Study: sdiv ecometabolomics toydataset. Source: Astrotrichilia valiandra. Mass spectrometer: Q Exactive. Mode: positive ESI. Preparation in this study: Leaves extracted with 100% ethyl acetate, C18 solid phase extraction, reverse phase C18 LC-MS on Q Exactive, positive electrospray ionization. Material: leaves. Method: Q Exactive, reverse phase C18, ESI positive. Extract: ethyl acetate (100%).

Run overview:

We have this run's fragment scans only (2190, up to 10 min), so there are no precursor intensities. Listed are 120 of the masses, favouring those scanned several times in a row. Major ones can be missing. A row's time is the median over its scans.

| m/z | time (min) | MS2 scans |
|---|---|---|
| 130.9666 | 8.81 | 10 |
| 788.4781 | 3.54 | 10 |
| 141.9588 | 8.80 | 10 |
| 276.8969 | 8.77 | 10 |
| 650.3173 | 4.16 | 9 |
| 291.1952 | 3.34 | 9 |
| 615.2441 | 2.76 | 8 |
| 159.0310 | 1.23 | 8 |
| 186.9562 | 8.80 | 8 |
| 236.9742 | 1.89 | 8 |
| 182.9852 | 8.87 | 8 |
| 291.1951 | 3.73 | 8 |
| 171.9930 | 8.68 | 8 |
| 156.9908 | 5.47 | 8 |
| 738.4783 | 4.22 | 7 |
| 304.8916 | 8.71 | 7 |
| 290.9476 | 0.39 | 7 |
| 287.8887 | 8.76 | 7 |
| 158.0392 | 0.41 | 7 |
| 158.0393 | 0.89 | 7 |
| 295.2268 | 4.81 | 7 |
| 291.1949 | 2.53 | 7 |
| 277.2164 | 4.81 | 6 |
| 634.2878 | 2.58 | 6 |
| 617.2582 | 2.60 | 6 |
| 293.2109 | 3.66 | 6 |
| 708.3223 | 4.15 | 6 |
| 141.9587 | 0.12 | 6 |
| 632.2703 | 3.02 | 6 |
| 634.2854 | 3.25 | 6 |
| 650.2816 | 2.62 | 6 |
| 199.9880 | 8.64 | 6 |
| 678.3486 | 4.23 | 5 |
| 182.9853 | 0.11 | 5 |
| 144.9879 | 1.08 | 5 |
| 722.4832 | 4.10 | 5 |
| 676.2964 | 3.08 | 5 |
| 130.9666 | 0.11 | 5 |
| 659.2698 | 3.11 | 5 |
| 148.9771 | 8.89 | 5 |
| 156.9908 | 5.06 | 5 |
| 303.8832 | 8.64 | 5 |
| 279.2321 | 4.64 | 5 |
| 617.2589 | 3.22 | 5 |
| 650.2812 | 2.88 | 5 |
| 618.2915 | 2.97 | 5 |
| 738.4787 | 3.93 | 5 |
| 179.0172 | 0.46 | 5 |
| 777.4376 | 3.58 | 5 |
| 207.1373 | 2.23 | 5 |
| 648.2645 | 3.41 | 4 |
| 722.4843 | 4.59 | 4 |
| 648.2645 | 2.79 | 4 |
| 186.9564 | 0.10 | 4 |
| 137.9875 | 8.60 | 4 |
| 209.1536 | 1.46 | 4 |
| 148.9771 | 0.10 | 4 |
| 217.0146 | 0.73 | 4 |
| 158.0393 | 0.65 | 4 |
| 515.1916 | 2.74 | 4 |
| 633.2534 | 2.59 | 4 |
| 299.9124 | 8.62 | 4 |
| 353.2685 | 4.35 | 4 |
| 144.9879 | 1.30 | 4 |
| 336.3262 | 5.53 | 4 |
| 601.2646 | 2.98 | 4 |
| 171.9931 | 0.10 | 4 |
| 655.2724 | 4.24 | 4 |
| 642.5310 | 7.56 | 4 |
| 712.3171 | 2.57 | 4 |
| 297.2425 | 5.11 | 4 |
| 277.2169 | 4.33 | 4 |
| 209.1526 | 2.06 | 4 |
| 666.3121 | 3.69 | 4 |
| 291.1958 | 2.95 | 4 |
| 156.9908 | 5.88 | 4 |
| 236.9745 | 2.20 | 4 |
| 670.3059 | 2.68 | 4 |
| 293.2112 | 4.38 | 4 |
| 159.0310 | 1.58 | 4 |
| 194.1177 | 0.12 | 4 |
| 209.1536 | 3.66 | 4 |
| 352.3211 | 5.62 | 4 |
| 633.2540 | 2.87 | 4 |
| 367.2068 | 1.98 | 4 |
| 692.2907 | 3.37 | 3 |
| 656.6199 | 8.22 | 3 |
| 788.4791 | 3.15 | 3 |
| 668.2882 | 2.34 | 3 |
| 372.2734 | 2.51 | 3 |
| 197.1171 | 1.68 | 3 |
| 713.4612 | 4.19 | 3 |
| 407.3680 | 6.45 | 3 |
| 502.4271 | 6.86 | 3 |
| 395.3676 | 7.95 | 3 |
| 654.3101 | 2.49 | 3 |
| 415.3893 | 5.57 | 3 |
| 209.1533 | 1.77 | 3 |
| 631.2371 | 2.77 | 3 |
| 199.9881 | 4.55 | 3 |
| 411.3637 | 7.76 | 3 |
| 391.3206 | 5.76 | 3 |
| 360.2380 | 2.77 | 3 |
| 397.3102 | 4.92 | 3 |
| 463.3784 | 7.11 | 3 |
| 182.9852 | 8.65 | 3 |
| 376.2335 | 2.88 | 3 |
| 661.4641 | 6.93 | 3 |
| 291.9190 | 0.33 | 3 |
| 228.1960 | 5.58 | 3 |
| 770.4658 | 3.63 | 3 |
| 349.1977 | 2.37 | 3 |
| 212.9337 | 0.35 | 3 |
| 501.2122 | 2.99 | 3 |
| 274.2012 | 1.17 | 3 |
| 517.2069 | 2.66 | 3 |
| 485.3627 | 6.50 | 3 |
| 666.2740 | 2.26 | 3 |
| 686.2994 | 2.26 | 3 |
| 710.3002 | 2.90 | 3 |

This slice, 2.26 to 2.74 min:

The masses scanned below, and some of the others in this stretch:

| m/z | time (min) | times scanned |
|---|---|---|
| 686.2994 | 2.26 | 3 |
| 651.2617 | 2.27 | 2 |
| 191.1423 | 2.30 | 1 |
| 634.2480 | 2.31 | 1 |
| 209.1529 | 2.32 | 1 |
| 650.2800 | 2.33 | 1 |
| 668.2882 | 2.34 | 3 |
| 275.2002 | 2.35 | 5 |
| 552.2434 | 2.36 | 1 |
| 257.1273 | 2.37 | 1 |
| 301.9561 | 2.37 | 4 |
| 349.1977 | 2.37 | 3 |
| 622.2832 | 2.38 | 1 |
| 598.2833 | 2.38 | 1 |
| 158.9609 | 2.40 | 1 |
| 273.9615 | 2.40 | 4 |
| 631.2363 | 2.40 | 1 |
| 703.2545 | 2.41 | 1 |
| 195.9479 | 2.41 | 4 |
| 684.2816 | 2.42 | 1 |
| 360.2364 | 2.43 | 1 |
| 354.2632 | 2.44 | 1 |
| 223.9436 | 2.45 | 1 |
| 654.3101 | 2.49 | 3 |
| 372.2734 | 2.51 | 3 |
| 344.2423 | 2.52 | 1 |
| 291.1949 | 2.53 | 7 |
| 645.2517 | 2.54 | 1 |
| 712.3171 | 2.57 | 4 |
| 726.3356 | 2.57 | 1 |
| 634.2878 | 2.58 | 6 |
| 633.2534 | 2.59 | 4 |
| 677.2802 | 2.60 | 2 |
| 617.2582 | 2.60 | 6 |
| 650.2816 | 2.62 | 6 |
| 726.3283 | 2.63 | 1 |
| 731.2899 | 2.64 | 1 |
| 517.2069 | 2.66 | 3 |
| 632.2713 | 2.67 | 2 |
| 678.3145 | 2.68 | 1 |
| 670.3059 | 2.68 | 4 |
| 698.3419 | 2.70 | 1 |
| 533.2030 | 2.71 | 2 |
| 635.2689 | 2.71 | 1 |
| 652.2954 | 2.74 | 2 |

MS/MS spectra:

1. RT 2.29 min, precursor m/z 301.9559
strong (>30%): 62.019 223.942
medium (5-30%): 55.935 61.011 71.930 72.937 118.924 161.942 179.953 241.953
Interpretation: Likely inorganic or metal-containing ion.

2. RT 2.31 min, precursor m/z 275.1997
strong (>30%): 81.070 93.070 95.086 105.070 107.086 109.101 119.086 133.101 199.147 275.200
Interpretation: By mass alone: 133.101 C10H13+, 119.086 C9H11+, 109.101 C8H13+, 107.086 C8H11+, 105.070 C8H9+, 95.086 C7H11+, 93.070 C7H9+, 81.070 C6H9+.

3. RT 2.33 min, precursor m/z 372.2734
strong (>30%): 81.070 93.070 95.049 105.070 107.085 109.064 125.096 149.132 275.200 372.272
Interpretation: By mass alone: 107.085 C8H11+, 105.070 C8H9+, 95.049 C6H7O+, 93.070 C7H9+, 81.070 C6H9+. Ranked ion formulas (unconfirmed): C20H38NO5+ 0.27. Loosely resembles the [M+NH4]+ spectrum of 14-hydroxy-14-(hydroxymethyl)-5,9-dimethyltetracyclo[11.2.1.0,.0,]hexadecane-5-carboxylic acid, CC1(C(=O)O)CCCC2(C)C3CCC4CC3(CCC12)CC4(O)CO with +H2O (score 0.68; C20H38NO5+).

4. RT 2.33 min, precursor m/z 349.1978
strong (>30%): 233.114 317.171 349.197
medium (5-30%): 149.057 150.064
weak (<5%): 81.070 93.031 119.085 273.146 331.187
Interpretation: By mass alone: 81.070 C6H9+. Ranked ion formulas (unconfirmed): C15H29N2O7+ 0.32.

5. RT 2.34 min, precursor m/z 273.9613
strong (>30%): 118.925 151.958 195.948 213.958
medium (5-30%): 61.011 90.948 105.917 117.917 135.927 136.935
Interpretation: Likely inorganic or metal-containing ion.

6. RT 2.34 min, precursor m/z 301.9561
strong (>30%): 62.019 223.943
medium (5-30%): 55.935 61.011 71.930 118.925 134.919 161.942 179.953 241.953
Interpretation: Likely inorganic or metal-containing ion.

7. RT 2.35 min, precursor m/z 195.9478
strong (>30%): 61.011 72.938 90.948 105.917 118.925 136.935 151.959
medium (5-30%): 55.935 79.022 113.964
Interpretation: Likely inorganic or metal-containing ion.

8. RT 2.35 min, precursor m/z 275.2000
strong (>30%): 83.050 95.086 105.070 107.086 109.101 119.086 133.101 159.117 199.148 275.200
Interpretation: Composition C18H27O2+; not identified further.
Assigned peaks: m/z 83.050 C5H7O+; m/z 95.086 C7H11+; m/z 105.070 C8H9+; m/z 107.086 C8H11+; m/z 109.101 C8H13+; m/z 119.086 C9H11+; m/z 133.101 C10H13+; m/z 159.117 C12H15+; m/z 275.200 C18H27O2+ (precursor)

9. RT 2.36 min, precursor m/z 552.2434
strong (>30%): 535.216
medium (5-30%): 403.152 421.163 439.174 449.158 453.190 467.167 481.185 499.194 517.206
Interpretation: Not annotated.

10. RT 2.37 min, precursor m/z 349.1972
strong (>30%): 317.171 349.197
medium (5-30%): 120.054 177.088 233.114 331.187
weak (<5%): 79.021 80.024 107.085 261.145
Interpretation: Level 4: C15H28N2O7 | [M+H]+.
Assigned peaks: m/z 107.085 C8H11+; m/z 177.088 C6H13N2O4+; m/z 233.114 C9H17N2O5+; m/z 261.145 C11H21N2O5+; m/z 317.171 C14H25N2O6+; m/z 331.187 C15H27N2O6+; m/z 349.197 C15H29N2O7+ (precursor)

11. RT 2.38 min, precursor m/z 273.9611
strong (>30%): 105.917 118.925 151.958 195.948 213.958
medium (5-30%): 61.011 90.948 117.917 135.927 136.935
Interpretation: Likely inorganic or metal-containing ion.

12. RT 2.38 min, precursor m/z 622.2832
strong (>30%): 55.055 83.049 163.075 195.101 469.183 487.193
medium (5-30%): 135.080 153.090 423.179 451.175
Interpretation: By mass alone: 83.049 C5H7O+, 55.055 C4H7+.

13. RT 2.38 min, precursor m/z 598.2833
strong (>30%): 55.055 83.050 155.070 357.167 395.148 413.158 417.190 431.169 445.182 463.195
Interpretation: By mass alone: 83.050 C5H7O+, 55.055 C4H7+.

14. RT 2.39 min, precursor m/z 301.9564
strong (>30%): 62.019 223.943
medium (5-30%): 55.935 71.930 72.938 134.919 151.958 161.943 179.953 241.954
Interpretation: Likely inorganic or metal-containing ion.

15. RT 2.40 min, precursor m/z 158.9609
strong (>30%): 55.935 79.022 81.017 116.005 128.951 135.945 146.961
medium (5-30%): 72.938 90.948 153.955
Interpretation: Likely inorganic or metal-containing ion.

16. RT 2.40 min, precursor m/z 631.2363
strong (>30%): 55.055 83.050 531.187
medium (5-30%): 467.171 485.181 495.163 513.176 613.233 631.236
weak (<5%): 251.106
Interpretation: Precursor loses C6H10O4 to 485.181. By mass alone: 83.050 C5H7O+, 55.055 C4H7+.

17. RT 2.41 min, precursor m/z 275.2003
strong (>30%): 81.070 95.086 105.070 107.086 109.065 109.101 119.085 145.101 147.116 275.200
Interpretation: By mass alone: 119.085 C9H11+, 109.101 C8H13+, 107.086 C8H11+, 105.070 C8H9+, 95.086 C7H11+, 81.070 C6H9+.

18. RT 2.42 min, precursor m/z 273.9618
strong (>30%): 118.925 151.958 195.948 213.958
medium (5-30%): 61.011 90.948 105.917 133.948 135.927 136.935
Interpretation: Likely inorganic or metal-containing ion.

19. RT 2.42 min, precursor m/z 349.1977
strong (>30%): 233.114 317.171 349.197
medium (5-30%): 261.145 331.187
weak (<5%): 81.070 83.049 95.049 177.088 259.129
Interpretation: Ranked ion formulas (unconfirmed): C15H29N2O7+ 0.83. The first would be C15H28N2O7 as [M+H]+. If C15H29N2O7+: assigned ions: 331.187 C15H27N2O6+, 317.171 C14H25N2O6+, 261.145 C11H21N2O5+, 233.114 C9H17N2O5+, 177.088 C6H13N2O4+, 95.049 C6H7O+.

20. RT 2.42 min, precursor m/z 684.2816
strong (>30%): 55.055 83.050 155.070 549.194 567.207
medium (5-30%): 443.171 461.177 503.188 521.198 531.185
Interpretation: By mass alone: 83.050 C5H7O+, 55.055 C4H7+.

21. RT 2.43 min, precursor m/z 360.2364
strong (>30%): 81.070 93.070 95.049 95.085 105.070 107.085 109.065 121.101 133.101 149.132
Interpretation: Likely formula C18H30O6 ([M+NH4]+, ion C18H34NO6+).
Assigned peaks: m/z 81.070 C6H9+; m/z 93.070 C7H9+; m/z 95.049 C6H7O+; m/z 95.085 C7H11+; m/z 105.070 C8H9+; m/z 107.085 C8H11+; m/z 109.065 C7H9O+; m/z 121.101 C9H13+; m/z 133.101 C10H13+

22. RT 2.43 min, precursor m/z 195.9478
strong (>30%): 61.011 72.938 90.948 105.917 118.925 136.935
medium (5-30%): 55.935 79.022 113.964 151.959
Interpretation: Likely inorganic or metal-containing ion.

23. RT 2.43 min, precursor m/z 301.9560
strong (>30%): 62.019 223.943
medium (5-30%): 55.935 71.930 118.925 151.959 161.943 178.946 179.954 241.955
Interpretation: Likely inorganic or metal-containing ion.

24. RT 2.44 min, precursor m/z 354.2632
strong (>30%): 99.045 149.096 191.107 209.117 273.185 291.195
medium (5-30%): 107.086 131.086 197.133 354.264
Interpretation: Ion formula probably C20H36NO4+.
Assigned peaks: m/z 99.045 C5H7O2+; m/z 107.086 C8H11+; m/z 131.086 C10H11+; m/z 149.096 C10H13O+; m/z 191.107 C12H15O2+; m/z 209.117 C12H17O3+; m/z 273.185 C18H25O2+; m/z 291.195 C18H27O3+; m/z 354.264 C20H36NO4+ (precursor)

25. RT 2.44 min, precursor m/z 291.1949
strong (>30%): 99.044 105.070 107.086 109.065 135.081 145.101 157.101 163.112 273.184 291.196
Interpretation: Composition C18H27O3+; not identified further.
Assigned peaks: m/z 99.044 C5H7O2+; m/z 105.070 C8H9+; m/z 107.086 C8H11+; m/z 109.065 C7H9O+; m/z 135.081 C9H11O+; m/z 145.101 C11H13+; m/z 157.101 C12H13+; m/z 163.112 C11H15O+; m/z 291.196 C18H27O3+ (precursor)

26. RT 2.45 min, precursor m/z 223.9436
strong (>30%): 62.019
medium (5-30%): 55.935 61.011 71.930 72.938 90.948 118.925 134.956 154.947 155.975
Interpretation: Likely inorganic or metal-containing ion.

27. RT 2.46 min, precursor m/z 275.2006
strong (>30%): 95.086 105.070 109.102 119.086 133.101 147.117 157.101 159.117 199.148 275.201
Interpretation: Composition C18H27O2+; not identified further.
Assigned peaks: m/z 95.086 C7H11+; m/z 105.070 C8H9+; m/z 109.102 C8H13+; m/z 119.086 C9H11+; m/z 133.101 C10H13+; m/z 147.117 C11H15+; m/z 157.101 C12H13+; m/z 159.117 C12H15+; m/z 199.148 C15H19+; m/z 275.201 C18H27O2+ (precursor)

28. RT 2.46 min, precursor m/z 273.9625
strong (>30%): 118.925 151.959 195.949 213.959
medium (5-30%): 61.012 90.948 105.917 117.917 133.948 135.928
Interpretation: Likely inorganic or metal-containing ion.

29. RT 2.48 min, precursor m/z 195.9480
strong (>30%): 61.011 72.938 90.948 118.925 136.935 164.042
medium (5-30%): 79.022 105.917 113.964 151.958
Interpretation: Likely inorganic or metal-containing ion.

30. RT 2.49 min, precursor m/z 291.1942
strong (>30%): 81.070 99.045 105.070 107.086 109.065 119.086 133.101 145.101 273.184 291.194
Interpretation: Precursor loses H2O to 273.184. By mass alone: 145.101 C11H13+, 133.101 C10H13+, 119.086 C9H11+, 109.065 C7H9O+, 107.086 C8H11+, 105.070 C8H9+, 99.045 C5H7O2+, 81.070 C6H9+.

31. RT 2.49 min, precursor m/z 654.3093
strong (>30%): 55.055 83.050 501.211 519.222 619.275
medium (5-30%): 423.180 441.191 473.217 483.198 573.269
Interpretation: Precursor loses H2O + NH3 to 619.275. By mass alone: 83.050 C5H7O+.

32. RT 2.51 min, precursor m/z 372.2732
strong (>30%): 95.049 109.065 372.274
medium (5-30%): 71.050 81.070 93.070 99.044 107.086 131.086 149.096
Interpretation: Composition C20H38NO5+; not identified further.
Assigned peaks: m/z 71.050 C4H7O+; m/z 81.070 C6H9+; m/z 93.070 C7H9+; m/z 95.049 C6H7O+; m/z 99.044 C5H7O2+; m/z 107.086 C8H11+; m/z 109.065 C7H9O+; m/z 131.086 C10H11+; m/z 149.096 C10H13O+; m/z 372.274 C20H38NO5+ (precursor)

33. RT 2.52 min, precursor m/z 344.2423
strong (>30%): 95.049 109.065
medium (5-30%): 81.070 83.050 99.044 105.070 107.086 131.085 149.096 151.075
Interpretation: Likely formula C18H30O5 ([M+NH4]+, ion C18H34NO5+).
Assigned peaks: m/z 81.070 C6H9+; m/z 83.050 C5H7O+; m/z 95.049 C6H7O+; m/z 99.044 C5H7O2+; m/z 105.070 C8H9+; m/z 107.086 C8H11+; m/z 109.065 C7H9O+; m/z 131.085 C10H11+; m/z 149.096 C10H13O+; m/z 151.075 C9H11O2+

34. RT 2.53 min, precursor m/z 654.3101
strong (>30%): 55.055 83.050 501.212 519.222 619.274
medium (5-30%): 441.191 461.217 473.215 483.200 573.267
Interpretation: Precursor loses H2O + NH3 to 619.274. By mass alone: 83.050 C5H7O+.

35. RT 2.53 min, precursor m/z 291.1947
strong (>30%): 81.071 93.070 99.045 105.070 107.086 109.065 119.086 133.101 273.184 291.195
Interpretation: Composition C18H27O3+; not identified further.
Assigned peaks: m/z 81.071 C6H9+; m/z 93.070 C7H9+; m/z 99.045 C5H7O2+; m/z 105.070 C8H9+; m/z 107.086 C8H11+; m/z 109.065 C7H9O+; m/z 119.086 C9H11+; m/z 133.101 C10H13+; m/z 291.195 C18H27O3+ (precursor)

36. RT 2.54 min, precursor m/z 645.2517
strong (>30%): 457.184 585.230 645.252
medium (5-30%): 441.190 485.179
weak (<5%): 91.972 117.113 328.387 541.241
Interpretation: Likely formula C31H42O13 ([M+Na]+, ion C31H42NaO13+).
Assigned peaks: m/z 441.190 C23H30NaO7+; m/z 457.184 C23H30NaO8+; m/z 485.179 C24H30NaO9+; m/z 541.241 C28H38NaO9+; m/z 585.230 C29H38NaO11+; m/z 645.252 C31H42NaO13+ (precursor)

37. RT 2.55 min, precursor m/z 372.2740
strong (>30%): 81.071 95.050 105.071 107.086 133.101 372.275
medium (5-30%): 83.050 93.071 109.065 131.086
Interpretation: Composition C20H38NO5+; not identified further.
Assigned peaks: m/z 81.071 C6H9+; m/z 83.050 C5H7O+; m/z 93.071 C7H9+; m/z 95.050 C6H7O+; m/z 105.071 C8H9+; m/z 107.086 C8H11+; m/z 109.065 C7H9O+; m/z 131.086 C10H11+; m/z 133.101 C10H13+; m/z 372.275 C20H38NO5+ (precursor)

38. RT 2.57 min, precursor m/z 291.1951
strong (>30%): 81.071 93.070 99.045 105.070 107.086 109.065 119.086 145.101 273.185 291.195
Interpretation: Likely formula C18H26O3 ([M+H]+, ion C18H27O3+).
Assigned peaks: m/z 81.071 C6H9+; m/z 93.070 C7H9+; m/z 99.045 C5H7O2+; m/z 105.070 C8H9+; m/z 107.086 C8H11+; m/z 109.065 C7H9O+; m/z 119.086 C9H11+; m/z 145.101 C11H13+; m/z 273.185 C18H25O2+; m/z 291.195 C18H27O3+ (precursor)

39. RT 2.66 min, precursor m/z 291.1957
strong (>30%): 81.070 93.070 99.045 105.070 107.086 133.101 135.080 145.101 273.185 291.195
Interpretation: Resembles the [M+H-2H2O]+ spectrum of FA 18:2;O3 (m/z 293.2111); the precursor differs by -H2. That gives C18H27O3+. Treat the relationship as a lead only.
Assigned peaks: m/z 81.070 C6H9+; m/z 93.070 C7H9+; m/z 105.070 C8H9+; m/z 107.086 C8H11+; m/z 133.101 C10H13+; m/z 135.080 C9H11O+; m/z 145.101 C11H13+; m/z 273.185 C18H25O2+; m/z 291.195 C18H27O3+ (precursor)

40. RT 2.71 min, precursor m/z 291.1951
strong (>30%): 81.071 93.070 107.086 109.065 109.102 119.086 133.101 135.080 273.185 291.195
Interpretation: Composition C18H27O3+; not identified further.
Assigned peaks: m/z 81.071 C6H9+; m/z 93.070 C7H9+; m/z 107.086 C8H11+; m/z 109.065 C7H9O+; m/z 109.102 C8H13+; m/z 119.086 C9H11+; m/z 133.101 C10H13+; m/z 135.080 C9H11O+; m/z 273.185 C18H25O2+; m/z 291.195 C18H27O3+ (precursor)

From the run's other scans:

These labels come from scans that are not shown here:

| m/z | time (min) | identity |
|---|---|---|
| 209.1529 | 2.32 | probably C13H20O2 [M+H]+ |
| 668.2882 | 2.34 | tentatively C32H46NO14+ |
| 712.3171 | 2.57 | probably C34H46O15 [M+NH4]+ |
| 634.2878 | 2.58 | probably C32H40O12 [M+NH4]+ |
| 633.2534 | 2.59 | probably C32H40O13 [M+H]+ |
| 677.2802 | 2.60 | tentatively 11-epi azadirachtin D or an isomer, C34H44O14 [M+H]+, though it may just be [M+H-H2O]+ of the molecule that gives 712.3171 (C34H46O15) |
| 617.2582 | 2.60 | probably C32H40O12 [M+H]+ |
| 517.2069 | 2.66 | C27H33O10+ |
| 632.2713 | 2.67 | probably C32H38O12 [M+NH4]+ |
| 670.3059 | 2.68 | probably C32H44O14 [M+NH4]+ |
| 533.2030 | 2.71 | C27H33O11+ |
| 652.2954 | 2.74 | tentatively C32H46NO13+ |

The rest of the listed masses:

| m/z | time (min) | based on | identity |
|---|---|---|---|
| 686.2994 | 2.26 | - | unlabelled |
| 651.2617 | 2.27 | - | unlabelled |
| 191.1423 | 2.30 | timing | probably [M+H-H2O]+ of the molecule that gives 209.1529 (C13H20O2) |
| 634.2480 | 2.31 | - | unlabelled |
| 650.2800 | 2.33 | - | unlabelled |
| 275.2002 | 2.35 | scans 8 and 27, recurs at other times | C18H27O2+ (perhaps background, or a peak's tail) |
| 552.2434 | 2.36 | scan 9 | unlabelled |
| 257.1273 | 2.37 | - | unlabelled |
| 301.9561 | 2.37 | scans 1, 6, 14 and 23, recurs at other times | probably an inorganic or metal-containing ion (perhaps background, or a peak's tail) |
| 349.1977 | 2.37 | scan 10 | probably C15H28N2O7 [M+H]+ |
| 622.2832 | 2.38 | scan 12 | unlabelled |
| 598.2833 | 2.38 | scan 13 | unlabelled |
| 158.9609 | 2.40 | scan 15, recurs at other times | probably an inorganic or metal-containing ion (perhaps background, or a peak's tail) |
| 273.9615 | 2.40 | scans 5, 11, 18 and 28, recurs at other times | probably an inorganic or metal-containing ion (perhaps background, or a peak's tail) |
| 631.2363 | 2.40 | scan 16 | unlabelled |
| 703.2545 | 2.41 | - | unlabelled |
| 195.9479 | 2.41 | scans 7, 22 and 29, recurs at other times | probably an inorganic or metal-containing ion (perhaps background, or a peak's tail) |
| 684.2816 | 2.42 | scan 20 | unlabelled |
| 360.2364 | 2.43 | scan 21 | probably C18H30O6 [M+NH4]+ |
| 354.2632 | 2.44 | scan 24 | tentatively C20H36NO4+ |
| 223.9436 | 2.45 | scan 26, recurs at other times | probably an inorganic or metal-containing ion (perhaps background, or a peak's tail) |
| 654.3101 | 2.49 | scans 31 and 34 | unlabelled |
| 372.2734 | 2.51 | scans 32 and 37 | C20H38NO5+ |
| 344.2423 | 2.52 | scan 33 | probably C18H30O5 [M+NH4]+ |
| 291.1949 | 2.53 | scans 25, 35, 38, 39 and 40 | probably C18H26O3 [M+H]+ |
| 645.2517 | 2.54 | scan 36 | probably C31H42O13 [M+Na]+ |
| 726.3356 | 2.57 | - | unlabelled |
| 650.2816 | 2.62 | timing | probably [M+NH4]+ of the molecule that gives 633.2534 (C32H40O13) |
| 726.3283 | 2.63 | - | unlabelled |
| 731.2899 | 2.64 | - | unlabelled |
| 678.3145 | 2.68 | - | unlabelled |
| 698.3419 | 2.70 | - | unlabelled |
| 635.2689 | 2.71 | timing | probably [M+H-H2O]+ of the molecule that gives 670.3059 (C32H44O14) |

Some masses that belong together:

- At 2.32 min, 2 masses probably come from one molecule, C13H20O2: 209.1529 [M+H]+ and 191.1423 [M+H-H2O]+.
- At 2.59 min, 2 masses probably come from one molecule, C32H40O13: 633.2534 [M+H]+ and 650.2816 [M+NH4]+.
- At 2.68 min, 2 masses probably come from one molecule, C32H44O14: 670.3059 [M+NH4]+ and 635.2689 [M+H-H2O]+.